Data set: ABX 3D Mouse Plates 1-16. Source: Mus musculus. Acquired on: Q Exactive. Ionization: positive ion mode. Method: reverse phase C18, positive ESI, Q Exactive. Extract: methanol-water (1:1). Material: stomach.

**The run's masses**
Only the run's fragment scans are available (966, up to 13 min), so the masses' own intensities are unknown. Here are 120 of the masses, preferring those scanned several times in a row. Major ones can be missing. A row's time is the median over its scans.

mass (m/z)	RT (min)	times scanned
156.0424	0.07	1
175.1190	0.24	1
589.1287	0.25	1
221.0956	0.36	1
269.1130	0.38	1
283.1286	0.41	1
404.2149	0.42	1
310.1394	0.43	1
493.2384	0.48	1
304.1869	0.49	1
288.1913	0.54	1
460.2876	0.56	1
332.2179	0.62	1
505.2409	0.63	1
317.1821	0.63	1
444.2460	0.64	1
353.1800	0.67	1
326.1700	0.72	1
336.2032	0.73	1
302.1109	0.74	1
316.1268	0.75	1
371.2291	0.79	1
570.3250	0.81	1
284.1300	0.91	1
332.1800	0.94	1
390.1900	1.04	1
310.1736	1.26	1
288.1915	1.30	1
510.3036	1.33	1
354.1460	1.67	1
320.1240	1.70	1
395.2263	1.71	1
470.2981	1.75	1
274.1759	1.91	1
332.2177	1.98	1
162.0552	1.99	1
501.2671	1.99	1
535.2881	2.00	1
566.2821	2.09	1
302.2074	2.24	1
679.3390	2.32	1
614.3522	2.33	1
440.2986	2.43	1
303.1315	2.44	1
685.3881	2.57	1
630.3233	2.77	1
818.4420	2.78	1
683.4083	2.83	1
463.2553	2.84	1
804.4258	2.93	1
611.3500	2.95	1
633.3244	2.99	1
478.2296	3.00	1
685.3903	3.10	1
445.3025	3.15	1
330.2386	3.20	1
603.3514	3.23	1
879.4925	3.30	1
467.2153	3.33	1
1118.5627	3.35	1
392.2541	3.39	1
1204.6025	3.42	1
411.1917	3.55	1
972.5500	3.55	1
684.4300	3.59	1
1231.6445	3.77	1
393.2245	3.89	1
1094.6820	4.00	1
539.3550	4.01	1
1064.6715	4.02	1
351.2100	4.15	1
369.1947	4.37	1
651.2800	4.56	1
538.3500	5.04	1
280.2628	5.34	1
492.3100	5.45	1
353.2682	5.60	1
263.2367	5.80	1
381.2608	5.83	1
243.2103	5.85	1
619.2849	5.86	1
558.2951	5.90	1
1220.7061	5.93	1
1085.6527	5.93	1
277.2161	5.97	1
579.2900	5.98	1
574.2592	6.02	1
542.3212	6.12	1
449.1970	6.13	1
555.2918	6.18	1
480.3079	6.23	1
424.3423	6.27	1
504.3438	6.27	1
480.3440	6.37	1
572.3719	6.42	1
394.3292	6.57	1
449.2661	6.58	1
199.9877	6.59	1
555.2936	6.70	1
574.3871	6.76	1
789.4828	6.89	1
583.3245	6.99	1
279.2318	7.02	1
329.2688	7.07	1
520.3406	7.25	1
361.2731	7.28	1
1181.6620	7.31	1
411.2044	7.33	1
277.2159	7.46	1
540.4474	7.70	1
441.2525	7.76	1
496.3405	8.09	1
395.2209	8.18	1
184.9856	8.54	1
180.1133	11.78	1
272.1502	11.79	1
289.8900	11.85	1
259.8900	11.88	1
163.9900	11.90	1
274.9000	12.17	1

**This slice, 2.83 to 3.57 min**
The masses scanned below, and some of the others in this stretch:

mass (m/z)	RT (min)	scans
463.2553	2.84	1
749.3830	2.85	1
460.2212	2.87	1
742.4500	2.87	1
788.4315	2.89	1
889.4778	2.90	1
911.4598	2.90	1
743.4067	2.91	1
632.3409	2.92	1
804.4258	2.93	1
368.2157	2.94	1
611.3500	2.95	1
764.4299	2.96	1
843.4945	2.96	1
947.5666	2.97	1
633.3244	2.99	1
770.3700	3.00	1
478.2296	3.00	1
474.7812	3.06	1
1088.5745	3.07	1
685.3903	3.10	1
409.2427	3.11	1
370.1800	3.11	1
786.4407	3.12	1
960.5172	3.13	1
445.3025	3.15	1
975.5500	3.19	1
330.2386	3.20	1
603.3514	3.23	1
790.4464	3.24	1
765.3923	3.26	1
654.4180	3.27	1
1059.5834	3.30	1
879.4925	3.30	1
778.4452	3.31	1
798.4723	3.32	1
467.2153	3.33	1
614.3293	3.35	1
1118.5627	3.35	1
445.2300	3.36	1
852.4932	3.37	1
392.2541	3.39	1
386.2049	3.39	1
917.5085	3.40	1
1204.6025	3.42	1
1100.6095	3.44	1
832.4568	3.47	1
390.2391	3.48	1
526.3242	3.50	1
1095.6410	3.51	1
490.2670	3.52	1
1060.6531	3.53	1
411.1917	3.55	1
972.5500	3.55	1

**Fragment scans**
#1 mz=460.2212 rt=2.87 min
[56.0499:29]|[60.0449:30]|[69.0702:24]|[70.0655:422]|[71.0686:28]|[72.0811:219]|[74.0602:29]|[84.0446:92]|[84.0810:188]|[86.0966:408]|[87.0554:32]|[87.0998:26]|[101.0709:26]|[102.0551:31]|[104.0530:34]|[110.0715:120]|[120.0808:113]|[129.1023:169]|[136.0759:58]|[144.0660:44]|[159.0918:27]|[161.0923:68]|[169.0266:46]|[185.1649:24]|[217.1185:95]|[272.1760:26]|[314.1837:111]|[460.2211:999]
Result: Likely formula C25H31N3O4 ([M+Na]+, ion C25H31N3NaO4+).
Possible structures for C25H31N3O4 [M+Na]+ (probability):
- Dicoumaroyl Spermidine, O=C(C=Cc1ccc(O)cc1)NCCCCNCCCNC(=O)C=Cc1ccc(O)cc1 (14%)
- O=C1CC(c2ccc(O)cc2)NCCCN(C(=O)C=Cc2ccc(O)cc2)CCCCN1 (13%)
- Lunarine, O=C1CCC23C=CC(=O)NCCCCNCCCNC(=O)C=Cc4ccc(c2c4)OC3C1 (8%)
- none of these (65%)
Peaks:
- 56.0499: C3H6N+
- 60.0449: C2H6NO+
- 69.0702: C5H9+
- 70.0655: C4H8N+
- 72.0811: C4H10N+
- 74.0602: C3H8NO+
- 84.0446: C4H6NO+
- 84.0810: C5H10N+
- 86.0966: C5H12N+
- 87.0554: C3H7N2O+
- 101.0709: C4H9N2O+
- 102.0551: C4H8NO2+
- 110.0715: C5H8N3+
- 120.0808: C8H10N+
- 129.1023: C6H13N2O+
- 136.0759: C8H10NO+
- 144.0660: C6H10NO3+
- 159.0918: C10H11N2+
- 161.0923: C6H13N2O3+
- 169.0266: C9H6NaO2+
- 185.1649: C10H21N2O+
- 217.1185: C9H17N2O4+
- 272.1760: C16H22N3O+
- 314.1837: C16H25N3NaO2+
- 460.2211: C25H31N3NaO4+ (precursor)

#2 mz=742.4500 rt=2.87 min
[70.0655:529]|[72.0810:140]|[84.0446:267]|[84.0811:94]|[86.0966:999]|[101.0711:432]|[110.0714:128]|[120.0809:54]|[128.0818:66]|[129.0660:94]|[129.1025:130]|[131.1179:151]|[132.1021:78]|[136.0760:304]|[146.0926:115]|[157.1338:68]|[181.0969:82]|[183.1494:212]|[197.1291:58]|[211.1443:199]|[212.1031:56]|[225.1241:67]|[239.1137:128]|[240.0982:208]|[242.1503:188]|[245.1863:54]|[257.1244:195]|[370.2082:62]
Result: Best ion formula, uncertain: C38H60N7O8+. This scan alone may not settle the call.
Peaks:
- 70.0655: C4H8N+
- 72.0810: C4H10N+
- 84.0446: C4H6NO+
- 84.0811: C5H10N+
- 86.0966: C5H12N+
- 101.0711: C4H9N2O+
- 110.0714: C5H8N3+
- 120.0809: C8H10N+
- 128.0818: C5H10N3O+
- 129.0660: C5H9N2O2+
- 129.1025: C6H13N2O+
- 131.1179: C6H15N2O+
- 132.1021: C6H14NO2+
- 136.0760: C8H10NO+
- 146.0926: C5H12N3O2+
- 157.1338: C8H17N2O+
- 181.0969: C9H13N2O2+
- 183.1494: C10H19N2O+
- 197.1291: C10H17N2O2+
- 211.1443: C11H19N2O2+
- 212.1031: C9H14N3O3+
- 225.1241: C11H17N2O3+
- 240.0982: C10H14N3O4+
- 242.1503: C11H20N3O3+
- 245.1863: C12H25N2O3+
- 370.2082: C16H28N5O5+

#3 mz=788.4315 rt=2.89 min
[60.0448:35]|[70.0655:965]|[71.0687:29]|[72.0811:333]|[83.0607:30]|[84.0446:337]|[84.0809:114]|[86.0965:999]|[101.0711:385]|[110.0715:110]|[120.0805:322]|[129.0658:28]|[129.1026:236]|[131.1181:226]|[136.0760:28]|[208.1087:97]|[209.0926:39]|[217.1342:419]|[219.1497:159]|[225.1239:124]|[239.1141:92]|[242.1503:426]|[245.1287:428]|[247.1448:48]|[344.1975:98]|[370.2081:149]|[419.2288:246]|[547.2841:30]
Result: Small ions: 131.1181 C6H15N2O+, 129.1026 C6H13N2O+, 120.0805 C8H10N+, 110.0715 C5H8N3+, 101.0711 C4H9N2O+, 86.0965 C5H12N+, 84.0809 C5H10N+, 84.0446 C4H6NO+, 72.0811 C4H10N+, 70.0655 C4H8N+. Often a marker: 120.0805 (phenylalanine immonium), 86.0965 (leucine or isoleucine immonium), 84.0446 (glutamate or glutamine fragment); isomers are possible. No confident formula. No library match.

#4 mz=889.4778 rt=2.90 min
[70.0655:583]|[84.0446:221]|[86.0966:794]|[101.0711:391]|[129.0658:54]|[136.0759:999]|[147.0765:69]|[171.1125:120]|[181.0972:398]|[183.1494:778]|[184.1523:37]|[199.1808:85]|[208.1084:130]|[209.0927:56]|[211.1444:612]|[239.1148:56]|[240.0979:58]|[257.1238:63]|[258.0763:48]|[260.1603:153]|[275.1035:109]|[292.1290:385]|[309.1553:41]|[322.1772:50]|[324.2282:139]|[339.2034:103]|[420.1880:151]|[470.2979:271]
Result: Likely formula C41H64N10O12 ([M+H]+, ion C41H65N10O12+).
Peaks:
- 70.0655: C4H8N+
- 84.0446: C4H6NO+
- 86.0966: C5H12N+
- 101.0711: C4H9N2O+
- 129.0658: C5H9N2O2+
- 136.0759: C8H10NO+
- 147.0765: C5H11N2O3+
- 171.1125: C8H15N2O2+
- 181.0972: C9H13N2O2+
- 183.1494: C10H19N2O+
- 199.1808: C11H23N2O+
- 208.1084: C10H14N3O2+
- 209.0927: C10H13N2O3+
- 211.1444: C11H19N2O2+
- 239.1148: C10H15N4O3+
- 240.0979: C10H14N3O4+
- 258.0763: C14H12NO4+
- 260.1603: C11H22N3O4+
- 292.1290: C14H18N3O4+
- 324.2282: C17H30N3O3+

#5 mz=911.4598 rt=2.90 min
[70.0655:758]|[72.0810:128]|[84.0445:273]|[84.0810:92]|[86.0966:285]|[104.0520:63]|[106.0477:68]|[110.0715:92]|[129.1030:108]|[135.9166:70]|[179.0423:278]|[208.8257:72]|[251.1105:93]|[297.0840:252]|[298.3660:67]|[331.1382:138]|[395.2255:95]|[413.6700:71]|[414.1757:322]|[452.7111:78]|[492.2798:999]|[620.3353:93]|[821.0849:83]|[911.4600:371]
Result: Comes out with scan 4, and the two masses fit one molecule, C41H64N10O12, as [M+H]+ there and [M+Na]+ here. That would make the ion C41H64N10NaO12+.
Peaks:
- 70.0655: C4H8N+
- 72.0810: C4H10N+
- 84.0445: C4H6NO+
- 84.0810: C5H10N+
- 86.0966: C5H12N+
- 110.0715: C5H8N3+
- 129.1030: C6H13N2O+
- 911.4600: C41H64N10NaO12+ (precursor)

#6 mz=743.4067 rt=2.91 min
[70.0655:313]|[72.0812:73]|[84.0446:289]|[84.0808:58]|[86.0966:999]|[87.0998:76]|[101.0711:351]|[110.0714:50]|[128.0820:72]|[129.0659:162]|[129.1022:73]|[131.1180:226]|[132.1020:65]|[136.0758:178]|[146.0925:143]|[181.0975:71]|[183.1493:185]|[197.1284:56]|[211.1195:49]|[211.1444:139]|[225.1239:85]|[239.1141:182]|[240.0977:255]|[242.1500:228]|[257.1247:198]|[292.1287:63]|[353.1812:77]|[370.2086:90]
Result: Likely formula C34H56N8O9 ([M+Na]+, ion C34H56N8NaO9+). Another ion of the same compound would help confirm this.
Peaks:
- 70.0655: C4H8N+
- 72.0812: C4H10N+
- 84.0446: C4H6NO+
- 84.0808: C5H10N+
- 86.0966: C5H12N+
- 101.0711: C4H9N2O+
- 110.0714: C5H8N3+
- 128.0820: C5H10N3O+
- 129.0659: C5H9N2O2+
- 129.1022: C6H13N2O+
- 131.1180: C6H15N2O+
- 132.1020: C6H14NO2+
- 136.0758: C8H10NO+
- 146.0925: C5H12N3O2+
- 181.0975: C9H13N2O2+
- 183.1493: C10H19N2O+
- 197.1284: C10H17N2O2+
- 211.1195: C9H15N4O2+
- 211.1444: C11H19N2O2+
- 225.1239: C11H17N2O3+
- 239.1141: C10H15N4O3+
- 242.1500: C11H20N3O3+

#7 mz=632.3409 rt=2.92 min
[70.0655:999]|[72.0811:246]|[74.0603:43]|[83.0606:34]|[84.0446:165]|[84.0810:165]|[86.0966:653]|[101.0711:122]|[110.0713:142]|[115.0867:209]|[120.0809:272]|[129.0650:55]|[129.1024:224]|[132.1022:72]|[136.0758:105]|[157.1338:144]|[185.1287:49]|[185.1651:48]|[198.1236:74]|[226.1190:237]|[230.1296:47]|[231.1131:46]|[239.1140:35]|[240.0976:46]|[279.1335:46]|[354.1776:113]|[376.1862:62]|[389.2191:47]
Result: Best ion formula, uncertain: C30H46N7O8+.
Peaks:
- 70.0655: C4H8N+
- 72.0811: C4H10N+
- 74.0603: C3H8NO+
- 84.0446: C4H6NO+
- 84.0810: C5H10N+
- 86.0966: C5H12N+
- 101.0711: C4H9N2O+
- 110.0713: C5H8N3+
- 115.0867: C5H11N2O+
- 120.0809: C8H10N+
- 129.1024: C6H13N2O+
- 132.1022: C6H14NO2+
- 136.0758: C8H10NO+
- 157.1338: C8H17N2O+
- 185.1287: C9H17N2O2+
- 185.1651: C10H21N2O+
- 198.1236: C9H16N3O2+
- 226.1190: C10H16N3O3+
- 230.1296: C13H16N3O+
- 231.1131: C13H15N2O2+
- 240.0976: C10H14N3O4+
- 279.1335: C14H19N2O4+
- 354.1776: C15H24N5O5+
- 376.1862: C19H26N3O5+

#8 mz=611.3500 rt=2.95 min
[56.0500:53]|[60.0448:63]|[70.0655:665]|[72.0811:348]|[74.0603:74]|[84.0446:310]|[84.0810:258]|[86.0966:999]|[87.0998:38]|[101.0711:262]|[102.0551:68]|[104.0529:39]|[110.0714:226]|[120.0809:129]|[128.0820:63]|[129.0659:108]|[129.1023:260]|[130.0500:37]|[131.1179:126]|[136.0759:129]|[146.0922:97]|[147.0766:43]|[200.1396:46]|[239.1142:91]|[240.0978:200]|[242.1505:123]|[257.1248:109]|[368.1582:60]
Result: Best ion formula, uncertain: C27H47N8O8+. Another ion of the same compound would help confirm this.
Peaks:
- 56.0500: C3H6N+
- 60.0448: C2H6NO+
- 70.0655: C4H8N+
- 72.0811: C4H10N+
- 74.0603: C3H8NO+
- 84.0446: C4H6NO+
- 84.0810: C5H10N+
- 86.0966: C5H12N+
- 101.0711: C4H9N2O+
- 102.0551: C4H8NO2+
- 110.0714: C5H8N3+
- 120.0809: C8H10N+
- 128.0820: C5H10N3O+
- 129.0659: C5H9N2O2+
- 129.1023: C6H13N2O+
- 131.1179: C6H15N2O+
- 136.0759: C8H10NO+
- 146.0922: C5H12N3O2+
- 147.0766: C5H11N2O3+
- 200.1396: C9H18N3O2+
- 239.1142: C10H15N4O3+
- 240.0978: C10H14N3O4+
- 242.1505: C11H20N3O3+
- 257.1248: C10H17N4O4+

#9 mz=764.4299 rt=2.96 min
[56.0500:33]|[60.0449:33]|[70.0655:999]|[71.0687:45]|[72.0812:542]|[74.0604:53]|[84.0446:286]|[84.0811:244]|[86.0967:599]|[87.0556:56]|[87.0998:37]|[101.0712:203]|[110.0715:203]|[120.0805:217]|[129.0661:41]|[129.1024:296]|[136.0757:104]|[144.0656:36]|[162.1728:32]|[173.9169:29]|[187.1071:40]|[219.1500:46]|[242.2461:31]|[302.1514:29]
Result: Small ions: 129.1024 C6H13N2O+, 120.0805 C8H10N+, 110.0715 C5H8N3+, 101.0712 C4H9N2O+, 87.0556 C3H7N2O+, 86.0967 C5H12N+, 84.0811 C5H10N+, 84.0446 C4H6NO+, 74.0604 C3H8NO+, 72.0812 C4H10N+, 70.0655 C4H8N+. Often a marker: 120.0805 (phenylalanine immonium), 110.0715 (histidine immonium), 86.0967 (leucine or isoleucine immonium); isomers are possible. No confident formula. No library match.

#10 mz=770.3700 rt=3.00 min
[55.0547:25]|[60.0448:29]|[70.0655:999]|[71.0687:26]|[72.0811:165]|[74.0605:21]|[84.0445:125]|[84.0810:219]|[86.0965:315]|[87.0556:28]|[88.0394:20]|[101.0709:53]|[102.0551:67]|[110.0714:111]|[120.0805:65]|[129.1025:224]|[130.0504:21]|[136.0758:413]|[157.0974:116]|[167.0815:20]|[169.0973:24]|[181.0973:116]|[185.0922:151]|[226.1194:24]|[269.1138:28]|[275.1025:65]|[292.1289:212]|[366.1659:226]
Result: Best ion formula, uncertain: C37H52N7O11+. This scan alone may not settle the call.
Possible structures for C37H51N7O11 [M+H]+ (probability):
- CC(NC(=O)C(N)Cc1ccccc1)C(=O)NC(CO)C(=O)NC(Cc1ccccc1)C(=O)N1CCCC1C(=O)NC(C(=O)NC(C(=O)O)C(C)O)C(C)O (in silico) (12%)
- none of these (88%)
Peaks:
- 70.0655: C4H8N+
- 72.0811: C4H10N+
- 84.0445: C4H6NO+
- 84.0810: C5H10N+
- 86.0965: C5H12N+
- 101.0709: C4H9N2O+
- 102.0551: C4H8NO2+
- 110.0714: C5H8N3+
- 120.0805: C8H10N+
- 129.1025: C6H13N2O+
- 136.0758: C8H10NO+
- 157.0974: C7H13N2O2+
- 181.0973: C9H13N2O2+
- 185.0922: C8H13N2O3+
- 275.1025: C14H15N2O4+
- 292.1289: C14H18N3O4+
- 366.1659: C17H24N3O6+

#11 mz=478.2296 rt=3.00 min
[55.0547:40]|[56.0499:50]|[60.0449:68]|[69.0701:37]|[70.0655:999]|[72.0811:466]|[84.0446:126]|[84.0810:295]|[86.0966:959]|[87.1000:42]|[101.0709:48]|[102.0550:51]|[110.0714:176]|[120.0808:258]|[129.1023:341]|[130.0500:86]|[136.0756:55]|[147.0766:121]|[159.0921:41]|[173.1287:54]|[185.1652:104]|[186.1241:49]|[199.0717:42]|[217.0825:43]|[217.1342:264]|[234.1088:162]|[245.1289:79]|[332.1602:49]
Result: Likely formula C22H31N5O7 ([M+H]+, ion C22H32N5O7+). Class: Polypeptides. This scan alone may not settle the call.
Possible structures for C22H31N5O7 [M+H]+ (probability):
- NC(=O)CCC(NC(=O)C(CO)NC(=O)C(Cc1ccccc1)NC(=O)C1CCCN1)C(=O)O (in silico) (20%)
- none of these (80%)
Peaks:
- 56.0499: C3H6N+
- 60.0449: C2H6NO+
- 70.0655: C4H8N+
- 72.0811: C4H10N+
- 84.0446: C4H6NO+
- 84.0810: C5H10N+
- 86.0966: C5H12N+
- 101.0709: C4H9N2O+
- 102.0550: C4H8NO2+
- 110.0714: C5H8N3+
- 120.0808: C8H10N+
- 129.1023: C6H13N2O+
- 130.0500: C5H8NO3+
- 136.0756: C8H10NO+
- 147.0766: C5H11N2O3+
- 159.0921: C10H11N2+
- 173.1287: C8H17N2O2+
- 185.1652: C10H21N2O+
- 186.1241: C8H16N3O2+
- 199.0717: C8H11N2O4+
- 217.0825: C8H13N2O5+
- 217.1342: C13H17N2O+
- 234.1088: C8H16N3O5+
- 245.1289: C14H17N2O2+
- 332.1602: C17H22N3O4+

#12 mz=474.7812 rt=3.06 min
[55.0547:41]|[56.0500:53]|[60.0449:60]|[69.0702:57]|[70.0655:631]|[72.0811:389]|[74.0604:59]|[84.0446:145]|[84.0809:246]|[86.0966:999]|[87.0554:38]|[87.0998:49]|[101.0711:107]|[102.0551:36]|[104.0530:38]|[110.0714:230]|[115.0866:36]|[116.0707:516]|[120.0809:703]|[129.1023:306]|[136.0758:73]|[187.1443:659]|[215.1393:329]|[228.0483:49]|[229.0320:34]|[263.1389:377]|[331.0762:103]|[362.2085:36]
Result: Small ions: 136.0758 C8H10NO+, 129.1023 C6H13N2O+, 120.0809 C8H10N+, 116.0707 C5H10NO2+, 110.0714 C5H8N3+, 101.0711 C4H9N2O+, 86.0966 C5H12N+, 84.0809 C5H10N+, 84.0446 C4H6NO+, 74.0604 C3H8NO+, 72.0811 C4H10N+, 70.0655 C4H8N+, 69.0702 C5H9+, 60.0449 C2H6NO+, 56.0500 C3H6N+. Often a marker: 120.0809 (phenylalanine immonium), 110.0714 (histidine immonium), 86.0966 (leucine or isoleucine immonium); isomers are possible. No confident formula. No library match.

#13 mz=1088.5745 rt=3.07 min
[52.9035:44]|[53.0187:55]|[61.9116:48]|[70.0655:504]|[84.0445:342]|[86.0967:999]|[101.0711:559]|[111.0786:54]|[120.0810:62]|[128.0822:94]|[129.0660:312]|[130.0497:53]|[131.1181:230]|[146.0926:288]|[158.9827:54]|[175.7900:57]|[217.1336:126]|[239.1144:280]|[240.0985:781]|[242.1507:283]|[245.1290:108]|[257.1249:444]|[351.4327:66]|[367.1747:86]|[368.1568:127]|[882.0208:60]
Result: Small ions: 146.0926 C5H12N3O2+, 131.1181 C6H15N2O+, 130.0497 C5H8NO3+, 129.0660 C5H9N2O2+, 128.0822 C5H10N3O+, 120.0810 C8H10N+, 101.0711 C4H9N2O+, 86.0967 C5H12N+, 84.0445 C4H6NO+, 70.0655 C4H8N+. Often a marker: 86.0967 (leucine or isoleucine immonium), 84.0445 (glutamate or glutamine fragment), 70.0655 (proline immonium); isomers are possible. No confident formula. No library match.

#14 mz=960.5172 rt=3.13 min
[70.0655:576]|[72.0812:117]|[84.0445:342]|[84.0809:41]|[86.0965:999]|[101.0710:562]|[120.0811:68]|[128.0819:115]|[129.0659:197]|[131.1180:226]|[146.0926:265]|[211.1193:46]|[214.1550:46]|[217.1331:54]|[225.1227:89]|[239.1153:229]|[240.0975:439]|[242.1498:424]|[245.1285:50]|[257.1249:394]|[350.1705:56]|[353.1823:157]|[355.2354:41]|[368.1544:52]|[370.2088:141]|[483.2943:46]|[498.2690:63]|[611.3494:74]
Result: Small ions: 146.0926 C5H12N3O2+, 131.1180 C6H15N2O+, 129.0659 C5H9N2O2+, 128.0819 C5H10N3O+, 120.0811 C8H10N+, 101.0710 C4H9N2O+, 86.0965 C5H12N+, 84.0445 C4H6NO+, 72.0812 C4H10N+, 70.0655 C4H8N+. Often a marker: 86.0965 (leucine or isoleucine immonium), 84.0445 (glutamate or glutamine fragment), 70.0655 (proline immonium); isomers are possible. No confident formula. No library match.

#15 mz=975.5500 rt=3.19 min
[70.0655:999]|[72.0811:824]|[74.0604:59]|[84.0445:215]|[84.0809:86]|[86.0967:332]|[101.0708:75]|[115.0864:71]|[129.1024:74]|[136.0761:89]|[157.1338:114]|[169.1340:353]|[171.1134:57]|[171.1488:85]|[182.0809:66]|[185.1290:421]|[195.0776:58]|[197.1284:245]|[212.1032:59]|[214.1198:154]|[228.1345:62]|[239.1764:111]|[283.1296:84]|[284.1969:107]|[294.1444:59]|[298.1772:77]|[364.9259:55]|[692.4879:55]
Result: Small ions: 171.1134 C8H15N2O2+, 169.1340 C9H17N2O+, 157.1338 C8H17N2O+, 136.0761 C8H10NO+, 129.1024 C6H13N2O+, 115.0864 C5H11N2O+, 101.0708 C4H9N2O+, 86.0967 C5H12N+, 84.0809 C5H10N+, 84.0445 C4H6NO+, 74.0604 C3H8NO+, 72.0811 C4H10N+, 70.0655 C4H8N+. Often a marker: 86.0967 (leucine or isoleucine immonium), 84.0445 (glutamate or glutamine fragment), 70.0655 (proline immonium); isomers are possible. No confident formula. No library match.

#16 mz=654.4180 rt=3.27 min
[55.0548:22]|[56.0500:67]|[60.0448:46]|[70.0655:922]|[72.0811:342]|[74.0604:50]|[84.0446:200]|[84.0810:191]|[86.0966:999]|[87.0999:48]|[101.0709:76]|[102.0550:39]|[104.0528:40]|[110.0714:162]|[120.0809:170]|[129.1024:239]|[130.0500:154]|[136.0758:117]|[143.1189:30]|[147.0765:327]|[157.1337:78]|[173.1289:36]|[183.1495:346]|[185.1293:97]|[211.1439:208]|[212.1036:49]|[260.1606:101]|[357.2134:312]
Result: Likely formula C31H55N7O8 ([M+H]+, ion C31H56N7O8+).
Peaks:
- 56.0500: C3H6N+
- 60.0448: C2H6NO+
- 70.0655: C4H8N+
- 72.0811: C4H10N+
- 74.0604: C3H8NO+
- 84.0446: C4H6NO+
- 84.0810: C5H10N+
- 86.0966: C5H12N+
- 101.0709: C4H9N2O+
- 110.0714: C5H8N3+
- 120.0809: C8H10N+
- 129.1024: C6H13N2O+
- 130.0500: C5H8NO3+
- 136.0758: C8H10NO+
- 147.0765: C5H11N2O3+
- 157.1337: C8H17N2O+
- 183.1495: C10H19N2O+
- 185.1293: C9H17N2O2+
- 211.1439: C11H19N2O2+
- 212.1036: C9H14N3O3+
- 260.1606: C11H22N3O4+
- 357.2134: C16H29N4O5+

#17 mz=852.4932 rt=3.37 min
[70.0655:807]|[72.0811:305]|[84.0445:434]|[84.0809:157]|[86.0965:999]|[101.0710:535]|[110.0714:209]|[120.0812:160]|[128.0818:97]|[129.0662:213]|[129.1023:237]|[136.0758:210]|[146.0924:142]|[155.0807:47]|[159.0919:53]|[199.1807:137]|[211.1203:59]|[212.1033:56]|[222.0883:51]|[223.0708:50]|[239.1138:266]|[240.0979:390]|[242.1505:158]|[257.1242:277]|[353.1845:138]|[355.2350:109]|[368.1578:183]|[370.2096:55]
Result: Small ions: 159.0919 C10H11N2+, 146.0924 C5H12N3O2+, 136.0758 C8H10NO+, 129.1023 C6H13N2O+, 129.0662 C5H9N2O2+, 128.0818 C5H10N3O+, 120.0812 C8H10N+, 110.0714 C5H8N3+, 101.0710 C4H9N2O+, 86.0965 C5H12N+, 84.0809 C5H10N+, 84.0445 C4H6NO+, 72.0811 C4H10N+, 70.0655 C4H8N+. Often a marker: 136.0758 (tyrosine immonium), 120.0812 (phenylalanine immonium), 110.0714 (histidine immonium); isomers are possible. No confident formula. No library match.

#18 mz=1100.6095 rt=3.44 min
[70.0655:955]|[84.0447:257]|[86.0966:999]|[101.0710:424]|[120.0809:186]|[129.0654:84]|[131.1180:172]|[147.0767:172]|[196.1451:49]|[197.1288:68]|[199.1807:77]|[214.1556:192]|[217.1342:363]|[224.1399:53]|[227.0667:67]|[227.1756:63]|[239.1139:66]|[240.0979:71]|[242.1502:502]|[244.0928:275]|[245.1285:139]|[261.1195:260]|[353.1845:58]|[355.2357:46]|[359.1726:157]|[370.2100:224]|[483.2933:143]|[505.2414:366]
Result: Small ions: 147.0767 C5H11N2O3+, 131.1180 C6H15N2O+, 129.0654 C5H9N2O2+, 120.0809 C8H10N+, 101.0710 C4H9N2O+, 86.0966 C5H12N+, 84.0447 C4H6NO+, 70.0655 C4H8N+. Often a marker: 120.0809 (phenylalanine immonium), 86.0966 (leucine or isoleucine immonium), 84.0447 (glutamate or glutamine fragment); isomers are possible. No confident formula. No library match.

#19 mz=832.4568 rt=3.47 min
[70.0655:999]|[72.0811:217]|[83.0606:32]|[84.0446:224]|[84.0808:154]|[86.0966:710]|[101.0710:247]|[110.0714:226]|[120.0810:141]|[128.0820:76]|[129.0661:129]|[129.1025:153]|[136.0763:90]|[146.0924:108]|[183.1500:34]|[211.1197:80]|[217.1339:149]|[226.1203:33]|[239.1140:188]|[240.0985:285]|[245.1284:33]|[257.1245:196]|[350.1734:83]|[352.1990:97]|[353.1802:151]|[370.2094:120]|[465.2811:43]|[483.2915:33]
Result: Best ion formula, uncertain: C39H62N9O11+. This scan alone may not settle the call.
Peaks:
- 70.0655: C4H8N+
- 72.0811: C4H10N+
- 84.0446: C4H6NO+
- 84.0808: C5H10N+
- 86.0966: C5H12N+
- 101.0710: C4H9N2O+
- 110.0714: C5H8N3+
- 120.0810: C8H10N+
- 128.0820: C5H10N3O+
- 129.0661: C5H9N2O2+
- 129.1025: C6H13N2O+
- 136.0763: C8H10NO+
- 146.0924: C5H12N3O2+
- 211.1197: C9H15N4O2+
- 217.1339: C13H17N2O+
- 239.1140: C10H15N4O3+
- 353.1802: C15H29O9+

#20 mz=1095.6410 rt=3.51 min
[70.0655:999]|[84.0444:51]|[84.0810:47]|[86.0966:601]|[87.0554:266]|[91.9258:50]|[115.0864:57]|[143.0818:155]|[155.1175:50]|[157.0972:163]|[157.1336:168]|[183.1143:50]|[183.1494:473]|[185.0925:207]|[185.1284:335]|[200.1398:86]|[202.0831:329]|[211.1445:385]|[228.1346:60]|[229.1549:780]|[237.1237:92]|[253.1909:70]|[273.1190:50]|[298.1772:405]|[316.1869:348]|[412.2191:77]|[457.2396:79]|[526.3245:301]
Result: Small ions: 157.1336 C8H17N2O+, 157.0972 C7H13N2O2+, 143.0818 C6H11N2O2+, 115.0864 C5H11N2O+, 87.0554 C3H7N2O+, 86.0966 C5H12N+, 84.0444 C4H6NO+, 70.0655 C4H8N+. Often a marker: 86.0966 (leucine or isoleucine immonium), 70.0655 (proline immonium); isomers are possible. No confident formula. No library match.

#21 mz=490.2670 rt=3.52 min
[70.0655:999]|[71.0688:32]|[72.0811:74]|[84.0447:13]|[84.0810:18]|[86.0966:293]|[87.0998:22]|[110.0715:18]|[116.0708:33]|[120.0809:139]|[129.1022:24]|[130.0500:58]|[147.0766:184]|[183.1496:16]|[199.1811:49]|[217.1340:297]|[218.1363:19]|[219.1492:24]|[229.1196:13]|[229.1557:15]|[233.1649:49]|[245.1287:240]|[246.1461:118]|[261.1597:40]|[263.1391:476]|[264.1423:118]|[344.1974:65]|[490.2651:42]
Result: Likely formula C24H35N5O6 ([M+H]+, ion C24H36N5O6+). This scan alone may not settle the call.
Possible structures for C24H35N5O6 [M+H]+ (probability):
- CC(C)C(NC(=O)C(Cc1ccccc1)NC(=O)C1CCCN1)C(=O)NC(CCC(N)=O)C(=O)O (in silico) (14%)
- none of these (86%)
Peaks:
- 70.0655: C4H8N+
- 72.0811: C4H10N+
- 86.0966: C5H12N+
- 120.0809: C8H10N+
- 130.0500: C5H8NO3+
- 147.0766: C5H11N2O3+
- 199.1811: C11H23N2O+
- 217.1340: C13H17N2O+
- 233.1649: C14H21N2O+
- 245.1287: C14H17N2O2+
- 263.1391: C14H19N2O3+
- 344.1974: C19H26N3O3+
- 490.2651: C24H36N5O6+ (precursor)

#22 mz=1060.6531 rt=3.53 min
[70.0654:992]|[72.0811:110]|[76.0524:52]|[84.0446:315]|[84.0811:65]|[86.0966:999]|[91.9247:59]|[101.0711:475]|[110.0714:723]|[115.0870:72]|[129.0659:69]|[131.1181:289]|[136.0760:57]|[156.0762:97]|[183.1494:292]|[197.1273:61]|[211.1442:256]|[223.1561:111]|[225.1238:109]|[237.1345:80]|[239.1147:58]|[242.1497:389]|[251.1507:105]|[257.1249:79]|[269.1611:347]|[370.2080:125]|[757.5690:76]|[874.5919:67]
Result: Small ions: 156.0762 C6H10N3O2+, 136.0760 C8H10NO+, 131.1181 C6H15N2O+, 129.0659 C5H9N2O2+, 115.0870 C5H11N2O+, 110.0714 C5H8N3+, 101.0711 C4H9N2O+, 86.0966 C5H12N+, 84.0811 C5H10N+, 84.0446 C4H6NO+, 72.0811 C4H10N+, 70.0654 C4H8N+. Often a marker: 110.0714 (histidine immonium), 86.0966 (leucine or isoleucine immonium), 84.0446 (glutamate or glutamine fragment); isomers are possible. No confident formula. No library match.

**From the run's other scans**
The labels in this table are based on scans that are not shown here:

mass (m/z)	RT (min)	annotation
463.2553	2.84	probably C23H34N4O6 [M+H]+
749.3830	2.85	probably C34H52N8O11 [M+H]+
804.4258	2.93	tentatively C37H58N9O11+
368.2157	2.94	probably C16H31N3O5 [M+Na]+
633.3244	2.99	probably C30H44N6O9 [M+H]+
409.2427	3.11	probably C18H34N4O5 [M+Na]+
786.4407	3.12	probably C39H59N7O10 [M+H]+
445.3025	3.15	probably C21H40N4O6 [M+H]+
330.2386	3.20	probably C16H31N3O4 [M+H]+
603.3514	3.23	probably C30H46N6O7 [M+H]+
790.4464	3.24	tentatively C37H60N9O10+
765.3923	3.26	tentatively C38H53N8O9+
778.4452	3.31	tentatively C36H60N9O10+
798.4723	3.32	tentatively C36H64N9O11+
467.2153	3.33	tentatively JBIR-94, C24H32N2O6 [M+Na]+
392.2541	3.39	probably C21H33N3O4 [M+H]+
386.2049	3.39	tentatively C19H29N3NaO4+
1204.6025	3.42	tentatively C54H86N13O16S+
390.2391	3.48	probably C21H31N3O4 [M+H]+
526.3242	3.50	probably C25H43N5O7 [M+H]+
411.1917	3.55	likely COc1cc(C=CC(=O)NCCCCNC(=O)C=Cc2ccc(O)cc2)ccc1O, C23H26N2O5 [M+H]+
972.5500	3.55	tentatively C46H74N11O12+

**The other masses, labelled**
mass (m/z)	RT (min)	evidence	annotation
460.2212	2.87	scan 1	probably C25H31N3O4 [M+Na]+
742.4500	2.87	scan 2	tentatively C38H60N7O8+
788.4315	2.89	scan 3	unknown
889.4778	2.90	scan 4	probably C41H64N10O12 [M+H]+
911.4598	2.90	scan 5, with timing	probably [M+Na]+ of the molecule that gives 889.4778 (C41H64N10O12)
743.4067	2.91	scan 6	probably C34H56N8O9 [M+Na]+
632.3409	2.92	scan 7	tentatively C30H46N7O8+
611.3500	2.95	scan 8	tentatively C27H47N8O8+
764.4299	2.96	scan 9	unknown
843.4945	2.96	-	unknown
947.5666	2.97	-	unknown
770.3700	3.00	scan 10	tentatively C37H52N7O11+
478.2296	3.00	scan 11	probably C22H31N5O7 [M+H]+
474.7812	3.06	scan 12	unknown
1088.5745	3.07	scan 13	unknown
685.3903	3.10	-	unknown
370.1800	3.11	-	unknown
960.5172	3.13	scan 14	unknown
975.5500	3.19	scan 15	unknown
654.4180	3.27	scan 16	probably C31H55N7O8 [M+H]+
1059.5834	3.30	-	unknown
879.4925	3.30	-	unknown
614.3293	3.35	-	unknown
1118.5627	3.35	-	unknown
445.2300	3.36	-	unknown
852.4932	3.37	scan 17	unknown
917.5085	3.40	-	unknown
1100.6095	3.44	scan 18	unknown
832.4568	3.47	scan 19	tentatively C39H62N9O11+
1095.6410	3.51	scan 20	unknown
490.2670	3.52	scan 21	probably C24H35N5O6 [M+H]+
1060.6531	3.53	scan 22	unknown

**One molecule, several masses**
- At 2.90 min, 2 masses probably come from one molecule, C41H64N10O12: 889.4778 [M+H]+ and 911.4598 [M+Na]+.